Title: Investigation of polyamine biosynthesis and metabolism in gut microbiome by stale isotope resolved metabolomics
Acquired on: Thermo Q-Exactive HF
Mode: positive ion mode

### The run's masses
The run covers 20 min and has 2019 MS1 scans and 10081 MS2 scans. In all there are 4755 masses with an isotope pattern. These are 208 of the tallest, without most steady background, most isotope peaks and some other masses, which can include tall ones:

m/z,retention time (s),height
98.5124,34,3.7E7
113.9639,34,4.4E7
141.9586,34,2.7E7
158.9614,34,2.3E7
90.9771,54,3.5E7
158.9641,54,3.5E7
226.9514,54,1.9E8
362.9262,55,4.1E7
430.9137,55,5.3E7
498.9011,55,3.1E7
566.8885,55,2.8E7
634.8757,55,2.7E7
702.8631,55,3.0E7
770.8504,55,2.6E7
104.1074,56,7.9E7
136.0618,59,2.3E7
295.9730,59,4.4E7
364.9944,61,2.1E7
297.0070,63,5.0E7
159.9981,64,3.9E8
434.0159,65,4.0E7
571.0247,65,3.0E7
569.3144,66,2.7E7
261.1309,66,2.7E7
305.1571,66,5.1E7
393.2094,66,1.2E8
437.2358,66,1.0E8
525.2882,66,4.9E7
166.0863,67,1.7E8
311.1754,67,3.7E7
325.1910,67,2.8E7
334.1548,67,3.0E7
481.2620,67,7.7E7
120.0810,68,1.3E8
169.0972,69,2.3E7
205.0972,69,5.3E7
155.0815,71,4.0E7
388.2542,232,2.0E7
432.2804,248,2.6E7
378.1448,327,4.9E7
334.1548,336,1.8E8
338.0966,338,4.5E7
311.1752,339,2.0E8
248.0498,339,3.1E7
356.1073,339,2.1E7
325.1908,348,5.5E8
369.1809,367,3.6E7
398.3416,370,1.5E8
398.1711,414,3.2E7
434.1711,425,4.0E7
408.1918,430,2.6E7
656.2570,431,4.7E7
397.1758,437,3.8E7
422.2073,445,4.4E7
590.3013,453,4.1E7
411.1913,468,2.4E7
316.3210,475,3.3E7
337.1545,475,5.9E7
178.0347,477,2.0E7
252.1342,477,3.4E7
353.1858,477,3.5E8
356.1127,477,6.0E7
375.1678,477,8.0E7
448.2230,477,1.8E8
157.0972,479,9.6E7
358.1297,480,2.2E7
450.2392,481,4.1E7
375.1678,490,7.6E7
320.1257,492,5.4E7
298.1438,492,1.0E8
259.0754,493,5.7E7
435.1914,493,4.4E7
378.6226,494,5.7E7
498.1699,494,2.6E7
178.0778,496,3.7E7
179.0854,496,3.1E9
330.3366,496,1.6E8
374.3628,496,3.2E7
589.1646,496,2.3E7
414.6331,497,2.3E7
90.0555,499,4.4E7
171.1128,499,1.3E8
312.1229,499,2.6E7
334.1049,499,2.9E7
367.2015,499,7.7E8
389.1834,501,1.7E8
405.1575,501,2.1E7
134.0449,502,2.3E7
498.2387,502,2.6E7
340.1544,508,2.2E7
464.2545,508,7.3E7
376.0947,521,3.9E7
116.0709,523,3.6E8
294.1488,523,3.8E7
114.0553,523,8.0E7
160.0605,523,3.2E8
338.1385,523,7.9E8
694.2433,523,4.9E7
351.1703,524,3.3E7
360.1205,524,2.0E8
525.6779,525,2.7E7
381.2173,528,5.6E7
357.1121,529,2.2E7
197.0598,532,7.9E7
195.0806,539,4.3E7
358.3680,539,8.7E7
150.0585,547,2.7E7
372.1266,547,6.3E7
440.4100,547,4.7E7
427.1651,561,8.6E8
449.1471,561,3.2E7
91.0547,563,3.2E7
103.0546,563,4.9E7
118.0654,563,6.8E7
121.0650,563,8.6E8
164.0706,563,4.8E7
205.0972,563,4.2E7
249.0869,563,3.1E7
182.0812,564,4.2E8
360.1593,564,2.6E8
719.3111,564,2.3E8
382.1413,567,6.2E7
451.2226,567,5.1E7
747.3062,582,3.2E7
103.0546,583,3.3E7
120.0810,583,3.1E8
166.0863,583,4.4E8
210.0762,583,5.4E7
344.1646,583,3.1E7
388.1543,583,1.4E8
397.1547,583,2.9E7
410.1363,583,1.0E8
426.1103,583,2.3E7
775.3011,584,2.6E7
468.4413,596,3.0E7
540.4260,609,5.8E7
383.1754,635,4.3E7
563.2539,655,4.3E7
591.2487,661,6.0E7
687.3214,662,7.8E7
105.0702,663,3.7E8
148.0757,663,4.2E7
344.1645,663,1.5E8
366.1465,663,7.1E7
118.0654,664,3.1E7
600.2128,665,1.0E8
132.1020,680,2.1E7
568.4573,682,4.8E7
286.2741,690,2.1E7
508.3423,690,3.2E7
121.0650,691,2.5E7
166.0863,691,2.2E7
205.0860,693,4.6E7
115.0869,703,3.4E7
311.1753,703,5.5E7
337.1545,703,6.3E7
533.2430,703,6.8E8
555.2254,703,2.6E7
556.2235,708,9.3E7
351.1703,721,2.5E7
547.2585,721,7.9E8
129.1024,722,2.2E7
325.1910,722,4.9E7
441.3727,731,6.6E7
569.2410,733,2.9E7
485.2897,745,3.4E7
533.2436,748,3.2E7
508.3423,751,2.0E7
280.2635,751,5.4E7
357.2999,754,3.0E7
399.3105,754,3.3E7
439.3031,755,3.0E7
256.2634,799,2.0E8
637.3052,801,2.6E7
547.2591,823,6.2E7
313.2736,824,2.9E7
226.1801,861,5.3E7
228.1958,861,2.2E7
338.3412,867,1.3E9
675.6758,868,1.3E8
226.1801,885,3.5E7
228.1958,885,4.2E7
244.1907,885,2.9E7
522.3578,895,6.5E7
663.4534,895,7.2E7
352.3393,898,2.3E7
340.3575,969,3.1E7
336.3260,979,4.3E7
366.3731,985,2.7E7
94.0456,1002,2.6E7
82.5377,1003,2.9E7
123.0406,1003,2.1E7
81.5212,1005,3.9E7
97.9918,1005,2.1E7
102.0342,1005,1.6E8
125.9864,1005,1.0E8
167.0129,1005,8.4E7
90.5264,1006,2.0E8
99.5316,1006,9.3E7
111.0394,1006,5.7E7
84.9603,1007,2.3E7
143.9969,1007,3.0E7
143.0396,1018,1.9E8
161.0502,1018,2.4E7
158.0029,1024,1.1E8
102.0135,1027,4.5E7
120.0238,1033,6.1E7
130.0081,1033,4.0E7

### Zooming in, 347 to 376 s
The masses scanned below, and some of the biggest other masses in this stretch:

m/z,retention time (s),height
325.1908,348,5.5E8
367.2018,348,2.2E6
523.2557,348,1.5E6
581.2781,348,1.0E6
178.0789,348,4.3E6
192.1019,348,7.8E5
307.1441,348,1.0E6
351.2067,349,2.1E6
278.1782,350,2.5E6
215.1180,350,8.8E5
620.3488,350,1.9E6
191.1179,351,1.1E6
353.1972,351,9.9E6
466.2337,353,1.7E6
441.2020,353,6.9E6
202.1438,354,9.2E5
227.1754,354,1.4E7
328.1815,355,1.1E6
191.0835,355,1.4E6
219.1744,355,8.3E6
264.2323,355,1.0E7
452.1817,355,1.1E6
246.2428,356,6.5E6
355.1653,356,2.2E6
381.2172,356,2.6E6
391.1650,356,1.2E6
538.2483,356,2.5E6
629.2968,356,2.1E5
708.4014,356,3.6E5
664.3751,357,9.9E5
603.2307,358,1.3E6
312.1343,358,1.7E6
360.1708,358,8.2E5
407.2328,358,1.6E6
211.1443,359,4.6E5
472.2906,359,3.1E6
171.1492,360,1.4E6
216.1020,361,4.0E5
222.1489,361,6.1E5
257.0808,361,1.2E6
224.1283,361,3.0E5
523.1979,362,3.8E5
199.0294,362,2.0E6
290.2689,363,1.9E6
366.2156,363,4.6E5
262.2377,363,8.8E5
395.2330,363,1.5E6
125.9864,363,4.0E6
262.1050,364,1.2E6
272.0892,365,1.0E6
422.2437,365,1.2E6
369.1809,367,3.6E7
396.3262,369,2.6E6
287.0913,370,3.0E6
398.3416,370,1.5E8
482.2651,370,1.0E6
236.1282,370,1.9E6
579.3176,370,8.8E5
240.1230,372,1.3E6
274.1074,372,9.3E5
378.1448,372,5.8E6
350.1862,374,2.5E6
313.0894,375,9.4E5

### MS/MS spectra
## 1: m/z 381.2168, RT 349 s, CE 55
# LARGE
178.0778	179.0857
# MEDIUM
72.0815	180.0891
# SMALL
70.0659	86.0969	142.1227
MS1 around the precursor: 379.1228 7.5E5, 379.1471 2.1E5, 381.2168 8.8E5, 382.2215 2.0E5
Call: Ion C23H29N2O3+, likely [M+H]+ of C23H28N2O3; structure open. Estimated probability 0.91. Class: Fluorenes.
Fragment ions: 179.0857: C14H11+; 178.0778: C14H10+•; 142.1227: C8H16NO+; 72.0815: C4H10N+
Possible structures for C23H28N2O3 [M+H]+ (probability): CCC(=O)NCCCCCNC(=O)OCC1c2ccccc2-c2ccccc21 (in silico): 0.21; none of these: 0.79

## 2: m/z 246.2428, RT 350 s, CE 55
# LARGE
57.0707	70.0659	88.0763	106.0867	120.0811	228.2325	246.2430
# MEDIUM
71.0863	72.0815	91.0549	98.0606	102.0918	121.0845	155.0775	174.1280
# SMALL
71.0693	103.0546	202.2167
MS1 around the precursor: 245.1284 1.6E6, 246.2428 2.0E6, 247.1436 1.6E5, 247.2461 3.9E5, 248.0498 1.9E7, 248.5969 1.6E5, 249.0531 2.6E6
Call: The ion is C14H32NO2+. Estimated probability 1.00.
Fragment ions: 246.2430: C14H32NO2+ precursor; 228.2325: C14H30NO+ loss of H2O; 202.2167: C12H28NO+ loss of C2H4O; 71.0863: C5H11+ loss of C9H21NO2; 57.0707: C4H9+ loss of C10H23NO2

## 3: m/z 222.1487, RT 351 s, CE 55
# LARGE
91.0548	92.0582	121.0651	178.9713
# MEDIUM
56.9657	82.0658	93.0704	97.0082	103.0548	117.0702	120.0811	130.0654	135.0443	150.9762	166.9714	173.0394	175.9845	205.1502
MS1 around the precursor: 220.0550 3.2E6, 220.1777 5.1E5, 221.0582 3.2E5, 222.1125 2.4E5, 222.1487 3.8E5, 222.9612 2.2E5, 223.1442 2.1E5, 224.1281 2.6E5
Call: The ion is C13H20NO2+. Estimated probability 0.95.
Fragment ions: 135.0443: C8H7O2+ loss of C5H13N; 121.0651: C8H9O+ loss of C5H11NO; 120.0811: C8H10N+ loss of C5H10O2; 117.0702: C9H9+ loss of C4H11NO2; 103.0548: C8H7+ loss of C5H13NO2; 93.0704: C7H9+ loss of C6H11NO2; 91.0548: C7H7+ loss of C6H13NO2; 82.0658: C5H8N+ loss of C8H12O2

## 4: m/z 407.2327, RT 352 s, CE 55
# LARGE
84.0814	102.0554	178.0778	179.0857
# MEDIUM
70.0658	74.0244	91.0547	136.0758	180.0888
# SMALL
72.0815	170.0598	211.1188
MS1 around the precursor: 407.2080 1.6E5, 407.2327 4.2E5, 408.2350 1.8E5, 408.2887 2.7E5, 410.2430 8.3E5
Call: Low-mass fragments fit 136.0758 C8H10NO+, 102.0554 C4H8NO2+, 91.0547 C7H7+, 84.0814 C5H10N+, 74.0244 C2H4NO2+, 70.0658 C4H8N+.

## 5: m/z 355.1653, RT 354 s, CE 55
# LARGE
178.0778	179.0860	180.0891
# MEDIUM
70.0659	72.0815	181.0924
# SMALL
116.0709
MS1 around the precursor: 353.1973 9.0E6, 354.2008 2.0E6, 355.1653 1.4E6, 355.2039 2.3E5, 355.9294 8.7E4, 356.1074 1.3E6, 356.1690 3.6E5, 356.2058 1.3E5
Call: Ion C20H23N2O4+, likely [M+H]+ of C20H22N2O4; structure open. Estimated probability 0.94. Class: Fluorenes.
Fragment ions: 179.0860: C14H11+ loss of C6H12N2O4; 178.0778: C14H10+•; 72.0815: C4H10N+; 70.0659: C4H8N+
Possible structures (probability): NCCCC(NC(=O)OCC1c2ccccc2-c2ccccc21)C(=O)O as [M+H]+: 0.17; NC(CCCNC(=O)OCC1c2ccccc2-c2ccccc21)C(=O)O as [M+H]+: 0.09; Fmoc-Pro-OH, O=C(O)C1CCCN1C(=O)OCC1c2ccccc2-c2ccccc21 as [M+NH4]+: 0.07; none of these: 0.67

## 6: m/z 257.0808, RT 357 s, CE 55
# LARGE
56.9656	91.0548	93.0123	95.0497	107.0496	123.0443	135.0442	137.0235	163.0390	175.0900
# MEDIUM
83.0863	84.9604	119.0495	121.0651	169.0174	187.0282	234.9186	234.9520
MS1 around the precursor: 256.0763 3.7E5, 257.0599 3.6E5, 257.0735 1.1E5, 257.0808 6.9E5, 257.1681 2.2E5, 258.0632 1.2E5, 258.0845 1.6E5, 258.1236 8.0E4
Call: Best ion formula, uncertain: C15H13O4+. The call may need more than this one scan. Estimated probability 0.61. The spectrum may be mixed.
Fragment ions: 163.0390: C9H7O3+ loss of C6H6O; 137.0235: C7H5O3+ loss of C8H8O; 135.0442: C8H7O2+ loss of C7H6O2; 123.0443: C7H7O2+ loss of C8H6O2; 121.0651: C8H9O+ loss of C7H4O3; 119.0495: C8H7O+ loss of C7H6O3; 107.0496: C7H7O+ loss of C8H6O3; 95.0497: C6H7O+ loss of C9H6O3; 91.0548: C7H7+ loss of C8H6O4

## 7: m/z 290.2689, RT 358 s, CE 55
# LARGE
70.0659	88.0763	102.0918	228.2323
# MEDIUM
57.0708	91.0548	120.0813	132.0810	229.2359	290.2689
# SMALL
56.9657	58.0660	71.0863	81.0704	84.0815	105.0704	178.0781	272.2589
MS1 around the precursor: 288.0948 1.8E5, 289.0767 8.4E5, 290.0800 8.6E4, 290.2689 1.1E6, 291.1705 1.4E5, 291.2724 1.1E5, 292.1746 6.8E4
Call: The ion is C16H36NO3+. Estimated probability 1.00. Class: Organonitrogen compounds.
Fragment ions: 290.2689: C16H36NO3+ precursor; 272.2589: C16H34NO2+ loss of H2O; 228.2323: C14H30NO+ loss of C2H6O2; 105.0704: C8H9+; 102.0918: C5H12NO+ loss of C11H24O2; 91.0548: C7H7+; 88.0763: C4H10NO+; 84.0815: C5H10N+; 81.0704: C6H9+; 71.0863: C5H11+; 70.0659: C4H8N+; 58.0660: C3H8N+; 57.0708: C4H9+

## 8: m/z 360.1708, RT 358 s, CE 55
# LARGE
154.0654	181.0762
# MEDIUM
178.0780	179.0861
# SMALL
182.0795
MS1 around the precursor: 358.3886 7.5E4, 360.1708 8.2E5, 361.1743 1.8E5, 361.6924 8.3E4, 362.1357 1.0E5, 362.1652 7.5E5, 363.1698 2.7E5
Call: Best ion formula, uncertain: C22H22N3O2+. Estimated probability 0.51.
Fragment ions: 181.0762: C12H9N2+ loss of C10H13NO2; 179.0861: C14H11+ loss of C8H11N3O2; 154.0654: C11H8N+

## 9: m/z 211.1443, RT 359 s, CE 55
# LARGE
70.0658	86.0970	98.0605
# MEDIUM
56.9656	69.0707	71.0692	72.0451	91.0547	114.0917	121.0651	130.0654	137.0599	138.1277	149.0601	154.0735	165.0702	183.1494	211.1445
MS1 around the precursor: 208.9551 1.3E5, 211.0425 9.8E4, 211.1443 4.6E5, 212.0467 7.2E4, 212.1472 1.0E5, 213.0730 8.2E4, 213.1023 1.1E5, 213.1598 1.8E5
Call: Formula C11H18N2O2, ion [M+H]+. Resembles Cyclo(proline-leucine) (C(C)(C)CC1NC(=O)C2CCCN2C1=O) but not peak for peak; possibly an isomer. Class: Organic acids and derivatives > Carboxylic acids and derivatives.
Fragment ions: 211.1445: C11H19N2O2+ precursor; 183.1494: C10H19N2O+ loss of CO; 138.1277: C9H16N+ loss of C2H3NO2; 114.0917: C6H12NO+ loss of C5H7NO; 98.0605: C5H8NO+ loss of C6H11NO; 86.0970: C5H12N+ loss of C6H7NO2; 72.0451: C3H6NO+ loss of C8H13NO; 70.0658: C4H8N+ loss of C7H11NO2

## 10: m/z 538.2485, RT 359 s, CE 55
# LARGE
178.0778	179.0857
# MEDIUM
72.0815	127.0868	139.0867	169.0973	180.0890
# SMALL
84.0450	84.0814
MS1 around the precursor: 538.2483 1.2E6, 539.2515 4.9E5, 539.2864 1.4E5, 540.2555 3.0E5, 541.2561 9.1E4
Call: Low-mass fragments fit 169.0973 C8H13N2O2+, 139.0867 C7H11N2O+, 127.0868 C6H11N2O+, 72.0815 C4H10N+. Tentative formulas, best first: C28H36N5O4S+, score 0.10.

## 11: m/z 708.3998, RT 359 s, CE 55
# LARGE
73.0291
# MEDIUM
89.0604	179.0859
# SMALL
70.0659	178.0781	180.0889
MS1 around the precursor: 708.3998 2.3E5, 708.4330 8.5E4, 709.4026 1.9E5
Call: Low-mass fragments fit 89.0604 C4H9O2+, 73.0291 C3H5O2+.

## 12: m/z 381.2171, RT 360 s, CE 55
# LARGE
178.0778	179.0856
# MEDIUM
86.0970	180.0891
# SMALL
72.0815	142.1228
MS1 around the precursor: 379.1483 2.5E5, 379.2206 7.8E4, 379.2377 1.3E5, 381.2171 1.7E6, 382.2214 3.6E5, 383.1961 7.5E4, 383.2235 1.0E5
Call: Ion C23H29N2O3+, likely [M+H]+ of C23H28N2O3; structure open. Estimated probability 0.93. Class: Fluorenes.
Fragment ions: 179.0856: C14H11+; 178.0778: C14H10+•; 142.1228: C8H16NO+; 86.0970: C5H12N+
Possible structures for C23H28N2O3 [M+H]+ (probability): CCC(=O)NCCCCCNC(=O)OCC1c2ccccc2-c2ccccc21 (in silico): 0.21; none of these: 0.79

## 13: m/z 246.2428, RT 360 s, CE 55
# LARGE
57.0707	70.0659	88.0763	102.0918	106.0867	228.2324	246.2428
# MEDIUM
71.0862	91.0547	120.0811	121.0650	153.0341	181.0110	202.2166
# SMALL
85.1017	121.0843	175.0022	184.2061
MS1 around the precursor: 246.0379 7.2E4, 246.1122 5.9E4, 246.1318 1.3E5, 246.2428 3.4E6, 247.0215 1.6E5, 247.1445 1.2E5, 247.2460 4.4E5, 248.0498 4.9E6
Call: The ion is C14H32NO2+. Estimated probability 1.00.
Fragment ions: 246.2428: C14H32NO2+ precursor; 228.2324: C14H30NO+ loss of H2O; 202.2166: C12H28NO+ loss of C2H4O; 184.2061: C12H26N+ loss of C2H6O2; 85.1017: C6H13+ loss of C8H19NO2; 71.0862: C5H11+ loss of C9H21NO2; 57.0707: C4H9+ loss of C10H23NO2

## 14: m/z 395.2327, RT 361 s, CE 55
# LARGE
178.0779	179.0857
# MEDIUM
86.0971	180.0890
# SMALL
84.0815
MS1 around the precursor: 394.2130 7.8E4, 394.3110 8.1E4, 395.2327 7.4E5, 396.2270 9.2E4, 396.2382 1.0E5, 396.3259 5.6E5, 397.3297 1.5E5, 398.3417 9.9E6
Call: The ion is C24H31N2O3+. Estimated probability 0.94. Class: Fluorenes.
Fragment ions: 179.0857: C14H11+; 178.0779: C14H10+•; 86.0971: C5H12N+

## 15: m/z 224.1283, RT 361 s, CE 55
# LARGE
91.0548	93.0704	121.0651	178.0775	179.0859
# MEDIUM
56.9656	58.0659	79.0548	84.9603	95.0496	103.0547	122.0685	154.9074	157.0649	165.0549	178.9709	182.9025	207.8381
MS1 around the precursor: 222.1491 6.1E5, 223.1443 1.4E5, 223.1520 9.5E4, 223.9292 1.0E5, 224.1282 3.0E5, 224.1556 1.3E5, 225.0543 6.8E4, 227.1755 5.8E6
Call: The ion is C12H18NO3+. Estimated probability 0.99.
Fragment ions: 165.0549: C9H9O3+ loss of C3H9N; 157.0649: C11H9O+; 121.0651: C8H9O+ loss of C4H9NO2; 103.0547: C8H7+ loss of C4H11NO3; 95.0496: C6H7O+ loss of C6H11NO2; 93.0704: C7H9+ loss of C5H9NO3; 91.0548: C7H7+ loss of C5H11NO3; 79.0548: C6H7+ loss of C6H11NO3; 58.0659: C3H8N+ loss of C9H10O3

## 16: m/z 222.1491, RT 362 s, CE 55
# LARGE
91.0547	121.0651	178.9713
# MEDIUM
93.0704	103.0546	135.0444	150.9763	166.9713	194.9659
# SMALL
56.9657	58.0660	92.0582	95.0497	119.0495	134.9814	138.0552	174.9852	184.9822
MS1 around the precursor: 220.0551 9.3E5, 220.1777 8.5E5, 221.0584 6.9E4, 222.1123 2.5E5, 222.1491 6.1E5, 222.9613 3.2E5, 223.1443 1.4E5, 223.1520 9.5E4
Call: The ion is C13H20NO2+. Estimated probability 0.95.
Fragment ions: 135.0444: C8H7O2+ loss of C5H13N; 121.0651: C8H9O+ loss of C5H11NO; 119.0495: C8H7O+ loss of C5H13NO; 103.0546: C8H7+ loss of C5H13NO2; 93.0704: C7H9+ loss of C6H11NO2; 91.0547: C7H7+ loss of C6H13NO2

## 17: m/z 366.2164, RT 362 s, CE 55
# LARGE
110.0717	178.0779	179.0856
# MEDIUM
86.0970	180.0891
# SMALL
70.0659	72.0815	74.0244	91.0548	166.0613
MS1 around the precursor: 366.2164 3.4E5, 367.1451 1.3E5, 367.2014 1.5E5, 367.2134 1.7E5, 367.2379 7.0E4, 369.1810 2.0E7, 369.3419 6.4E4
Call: Best ion formula, uncertain: C22H28N3O2+. This ion alone may not settle the call. Estimated probability 0.85.
Fragment ions: 179.0856: C14H11+ loss of C8H17N3O2; 178.0779: C14H10+•; 110.0717: C5H8N3+; 86.0970: C5H12N+; 74.0244: C2H4NO2+; 72.0815: C4H10N+; 70.0659: C4H8N+

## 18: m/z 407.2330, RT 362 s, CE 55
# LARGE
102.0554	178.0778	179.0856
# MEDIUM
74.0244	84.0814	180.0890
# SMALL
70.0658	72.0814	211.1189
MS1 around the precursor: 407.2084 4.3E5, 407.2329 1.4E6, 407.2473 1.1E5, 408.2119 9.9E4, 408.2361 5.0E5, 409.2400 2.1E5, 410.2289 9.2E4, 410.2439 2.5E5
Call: Low-mass fragments fit 102.0554 C4H8NO2+, 84.0814 C5H10N+, 74.0244 C2H4NO2+.

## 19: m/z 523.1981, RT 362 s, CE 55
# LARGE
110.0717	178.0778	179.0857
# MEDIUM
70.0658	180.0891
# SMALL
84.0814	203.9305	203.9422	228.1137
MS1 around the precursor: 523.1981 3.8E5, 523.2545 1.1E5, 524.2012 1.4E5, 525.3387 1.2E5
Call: Low-mass fragments fit 110.0717 C5H8N3+, 70.0658 C4H8N+.

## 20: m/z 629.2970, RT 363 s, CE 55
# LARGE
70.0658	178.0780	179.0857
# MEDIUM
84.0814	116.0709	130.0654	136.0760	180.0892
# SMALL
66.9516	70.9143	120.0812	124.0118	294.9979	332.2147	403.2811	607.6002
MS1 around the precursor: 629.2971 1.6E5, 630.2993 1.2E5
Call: Ion C35H41N4O7+, likely [M+H]+ of C35H40N4O7; structure open. Estimated probability 0.71. Class: Fluorenes.
Fragment ions: 179.0857: C14H11+; 178.0780: C14H10+•; 136.0760: C8H10NO+; 130.0654: C9H8N+; 120.0812: C8H10N+; 116.0709: C5H10NO2+; 84.0814: C5H10N+; 70.0658: C4H8N+
Possible structures for C35H40N4O7 [M+H]+ (probability): O=C(O)C1CCCN1C(=O)C1CCCN1C(=O)C1CCCN1C(=O)C1CCCN1C(=O)OCC1c2ccccc2-c2ccccc21: 0.44; none of these: 0.56

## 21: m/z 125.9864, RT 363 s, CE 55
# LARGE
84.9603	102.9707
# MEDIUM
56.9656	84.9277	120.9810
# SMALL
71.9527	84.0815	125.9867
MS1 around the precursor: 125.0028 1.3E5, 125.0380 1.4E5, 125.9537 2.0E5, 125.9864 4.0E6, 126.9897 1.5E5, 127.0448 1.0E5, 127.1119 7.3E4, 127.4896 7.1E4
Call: Reads as calcium adduct ion (CaC3H4NO2+). Estimated probability 0.65.

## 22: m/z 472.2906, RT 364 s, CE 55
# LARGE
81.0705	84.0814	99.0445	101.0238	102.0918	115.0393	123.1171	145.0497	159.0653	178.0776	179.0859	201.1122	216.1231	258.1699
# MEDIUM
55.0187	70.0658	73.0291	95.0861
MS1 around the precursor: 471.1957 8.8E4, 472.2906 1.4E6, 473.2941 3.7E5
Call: Best ion formula, uncertain: C24H42NO8+. Estimated probability 0.61.
Fragment ions: 216.1231: C10H18NO4+; 201.1122: C10H17O4+; 179.0859: C14H11+; 178.0776: C14H10+•; 159.0653: C7H11O4+; 145.0497: C6H9O4+; 123.1171: C9H15+; 115.0393: C5H7O3+; 102.0918: C5H12NO+; 101.0238: C4H5O3+; 99.0445: C5H7O2+; 95.0861: C7H11+; 84.0814: C5H10N+; 81.0705: C6H9+; 73.0291: C3H5O2+; 70.0658: C4H8N+; 55.0187: C3H3O+

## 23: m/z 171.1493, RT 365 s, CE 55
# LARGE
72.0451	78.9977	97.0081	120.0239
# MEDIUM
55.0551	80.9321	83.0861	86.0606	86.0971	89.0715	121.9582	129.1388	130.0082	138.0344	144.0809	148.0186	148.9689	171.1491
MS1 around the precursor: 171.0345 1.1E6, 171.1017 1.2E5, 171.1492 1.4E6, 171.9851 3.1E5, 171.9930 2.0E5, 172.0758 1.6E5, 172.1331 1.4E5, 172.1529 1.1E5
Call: Best ion formula, uncertain: C9H19N2O+. Some main peaks are unassigned, so the spectrum may be mixed.

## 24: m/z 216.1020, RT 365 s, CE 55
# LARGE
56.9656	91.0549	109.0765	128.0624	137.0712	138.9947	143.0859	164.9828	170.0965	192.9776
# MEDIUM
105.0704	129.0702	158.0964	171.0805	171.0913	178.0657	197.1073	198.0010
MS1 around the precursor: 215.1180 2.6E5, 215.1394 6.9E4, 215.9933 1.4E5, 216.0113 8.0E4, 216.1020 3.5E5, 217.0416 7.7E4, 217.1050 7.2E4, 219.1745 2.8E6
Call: Best ion formula, uncertain: C13H14NO2+. Some main peaks are unassigned, so the spectrum may be mixed.

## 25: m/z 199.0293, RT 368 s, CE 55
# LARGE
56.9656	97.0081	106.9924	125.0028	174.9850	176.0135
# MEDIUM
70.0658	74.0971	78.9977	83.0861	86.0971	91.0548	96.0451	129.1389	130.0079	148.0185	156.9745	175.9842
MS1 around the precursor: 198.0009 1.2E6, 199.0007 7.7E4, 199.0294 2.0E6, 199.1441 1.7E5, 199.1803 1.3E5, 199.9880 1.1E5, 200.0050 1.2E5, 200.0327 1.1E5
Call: Low-mass fragments fit 96.0451 C5H6NO+, 91.0548 C7H7+.

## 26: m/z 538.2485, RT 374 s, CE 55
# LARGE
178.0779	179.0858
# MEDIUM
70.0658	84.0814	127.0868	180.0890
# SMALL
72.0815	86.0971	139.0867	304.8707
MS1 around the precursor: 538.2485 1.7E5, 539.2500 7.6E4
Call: Low-mass fragments fit 127.0868 C6H11N2O+, 84.0814 C5H10N+, 70.0658 C4H8N+. Tentative formulas, best first: C28H36N5O4S+, score 0.09.

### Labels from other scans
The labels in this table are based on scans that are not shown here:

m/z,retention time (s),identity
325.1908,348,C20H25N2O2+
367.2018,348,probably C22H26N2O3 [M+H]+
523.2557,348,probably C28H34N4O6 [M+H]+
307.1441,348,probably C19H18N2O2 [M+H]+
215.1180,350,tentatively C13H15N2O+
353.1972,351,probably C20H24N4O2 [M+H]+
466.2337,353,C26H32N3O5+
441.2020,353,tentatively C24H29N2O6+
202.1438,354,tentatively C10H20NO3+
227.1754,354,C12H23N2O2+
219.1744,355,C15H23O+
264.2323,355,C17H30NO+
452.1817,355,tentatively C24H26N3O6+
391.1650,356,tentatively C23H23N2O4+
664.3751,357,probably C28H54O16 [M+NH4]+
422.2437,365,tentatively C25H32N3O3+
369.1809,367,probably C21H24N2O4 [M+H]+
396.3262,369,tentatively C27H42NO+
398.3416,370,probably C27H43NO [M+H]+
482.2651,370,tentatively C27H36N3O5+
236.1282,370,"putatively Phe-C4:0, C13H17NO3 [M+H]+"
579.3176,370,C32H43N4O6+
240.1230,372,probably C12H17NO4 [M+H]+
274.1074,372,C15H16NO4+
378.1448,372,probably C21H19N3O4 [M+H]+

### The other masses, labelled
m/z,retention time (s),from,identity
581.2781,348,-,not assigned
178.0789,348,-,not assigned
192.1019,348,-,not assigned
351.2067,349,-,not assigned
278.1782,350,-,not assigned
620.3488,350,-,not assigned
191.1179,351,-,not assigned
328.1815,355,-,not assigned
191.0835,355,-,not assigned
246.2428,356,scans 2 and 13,C14H32NO2+
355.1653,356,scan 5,probably C20H22N2O4 [M+H]+
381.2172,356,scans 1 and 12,probably C23H28N2O3 [M+H]+
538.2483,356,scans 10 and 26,not assigned
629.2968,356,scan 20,probably C35H40N4O7 [M+H]+
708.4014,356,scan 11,not assigned
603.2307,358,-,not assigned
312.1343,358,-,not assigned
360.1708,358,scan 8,tentatively C22H22N3O2+
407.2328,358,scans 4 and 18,not assigned
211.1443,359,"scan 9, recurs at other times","tentatively Cyclo(proline-leucine) or an isomer, C11H18N2O2 [M+H]+ (perhaps background, or a peak's tail)"
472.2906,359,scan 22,tentatively C24H42NO8+
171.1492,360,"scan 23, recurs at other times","tentatively C9H19N2O+ (the spectrum may be mixed) (perhaps background, or a peak's tail)"
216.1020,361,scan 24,tentatively C13H14NO2+ (the spectrum may be mixed)
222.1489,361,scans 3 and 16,C13H20NO2+
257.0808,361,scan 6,tentatively C15H13O4+ (the spectrum may be mixed)
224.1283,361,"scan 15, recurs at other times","C12H18NO3+ (perhaps background, or a peak's tail)"
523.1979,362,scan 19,not assigned
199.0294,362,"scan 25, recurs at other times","not assigned (perhaps background, or a peak's tail)"
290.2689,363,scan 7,C16H36NO3+
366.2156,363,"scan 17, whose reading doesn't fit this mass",not assigned
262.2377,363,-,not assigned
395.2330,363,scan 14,C24H31N2O3+
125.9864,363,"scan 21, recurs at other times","probably a calcium adduct ion (perhaps background, or a peak's tail)"
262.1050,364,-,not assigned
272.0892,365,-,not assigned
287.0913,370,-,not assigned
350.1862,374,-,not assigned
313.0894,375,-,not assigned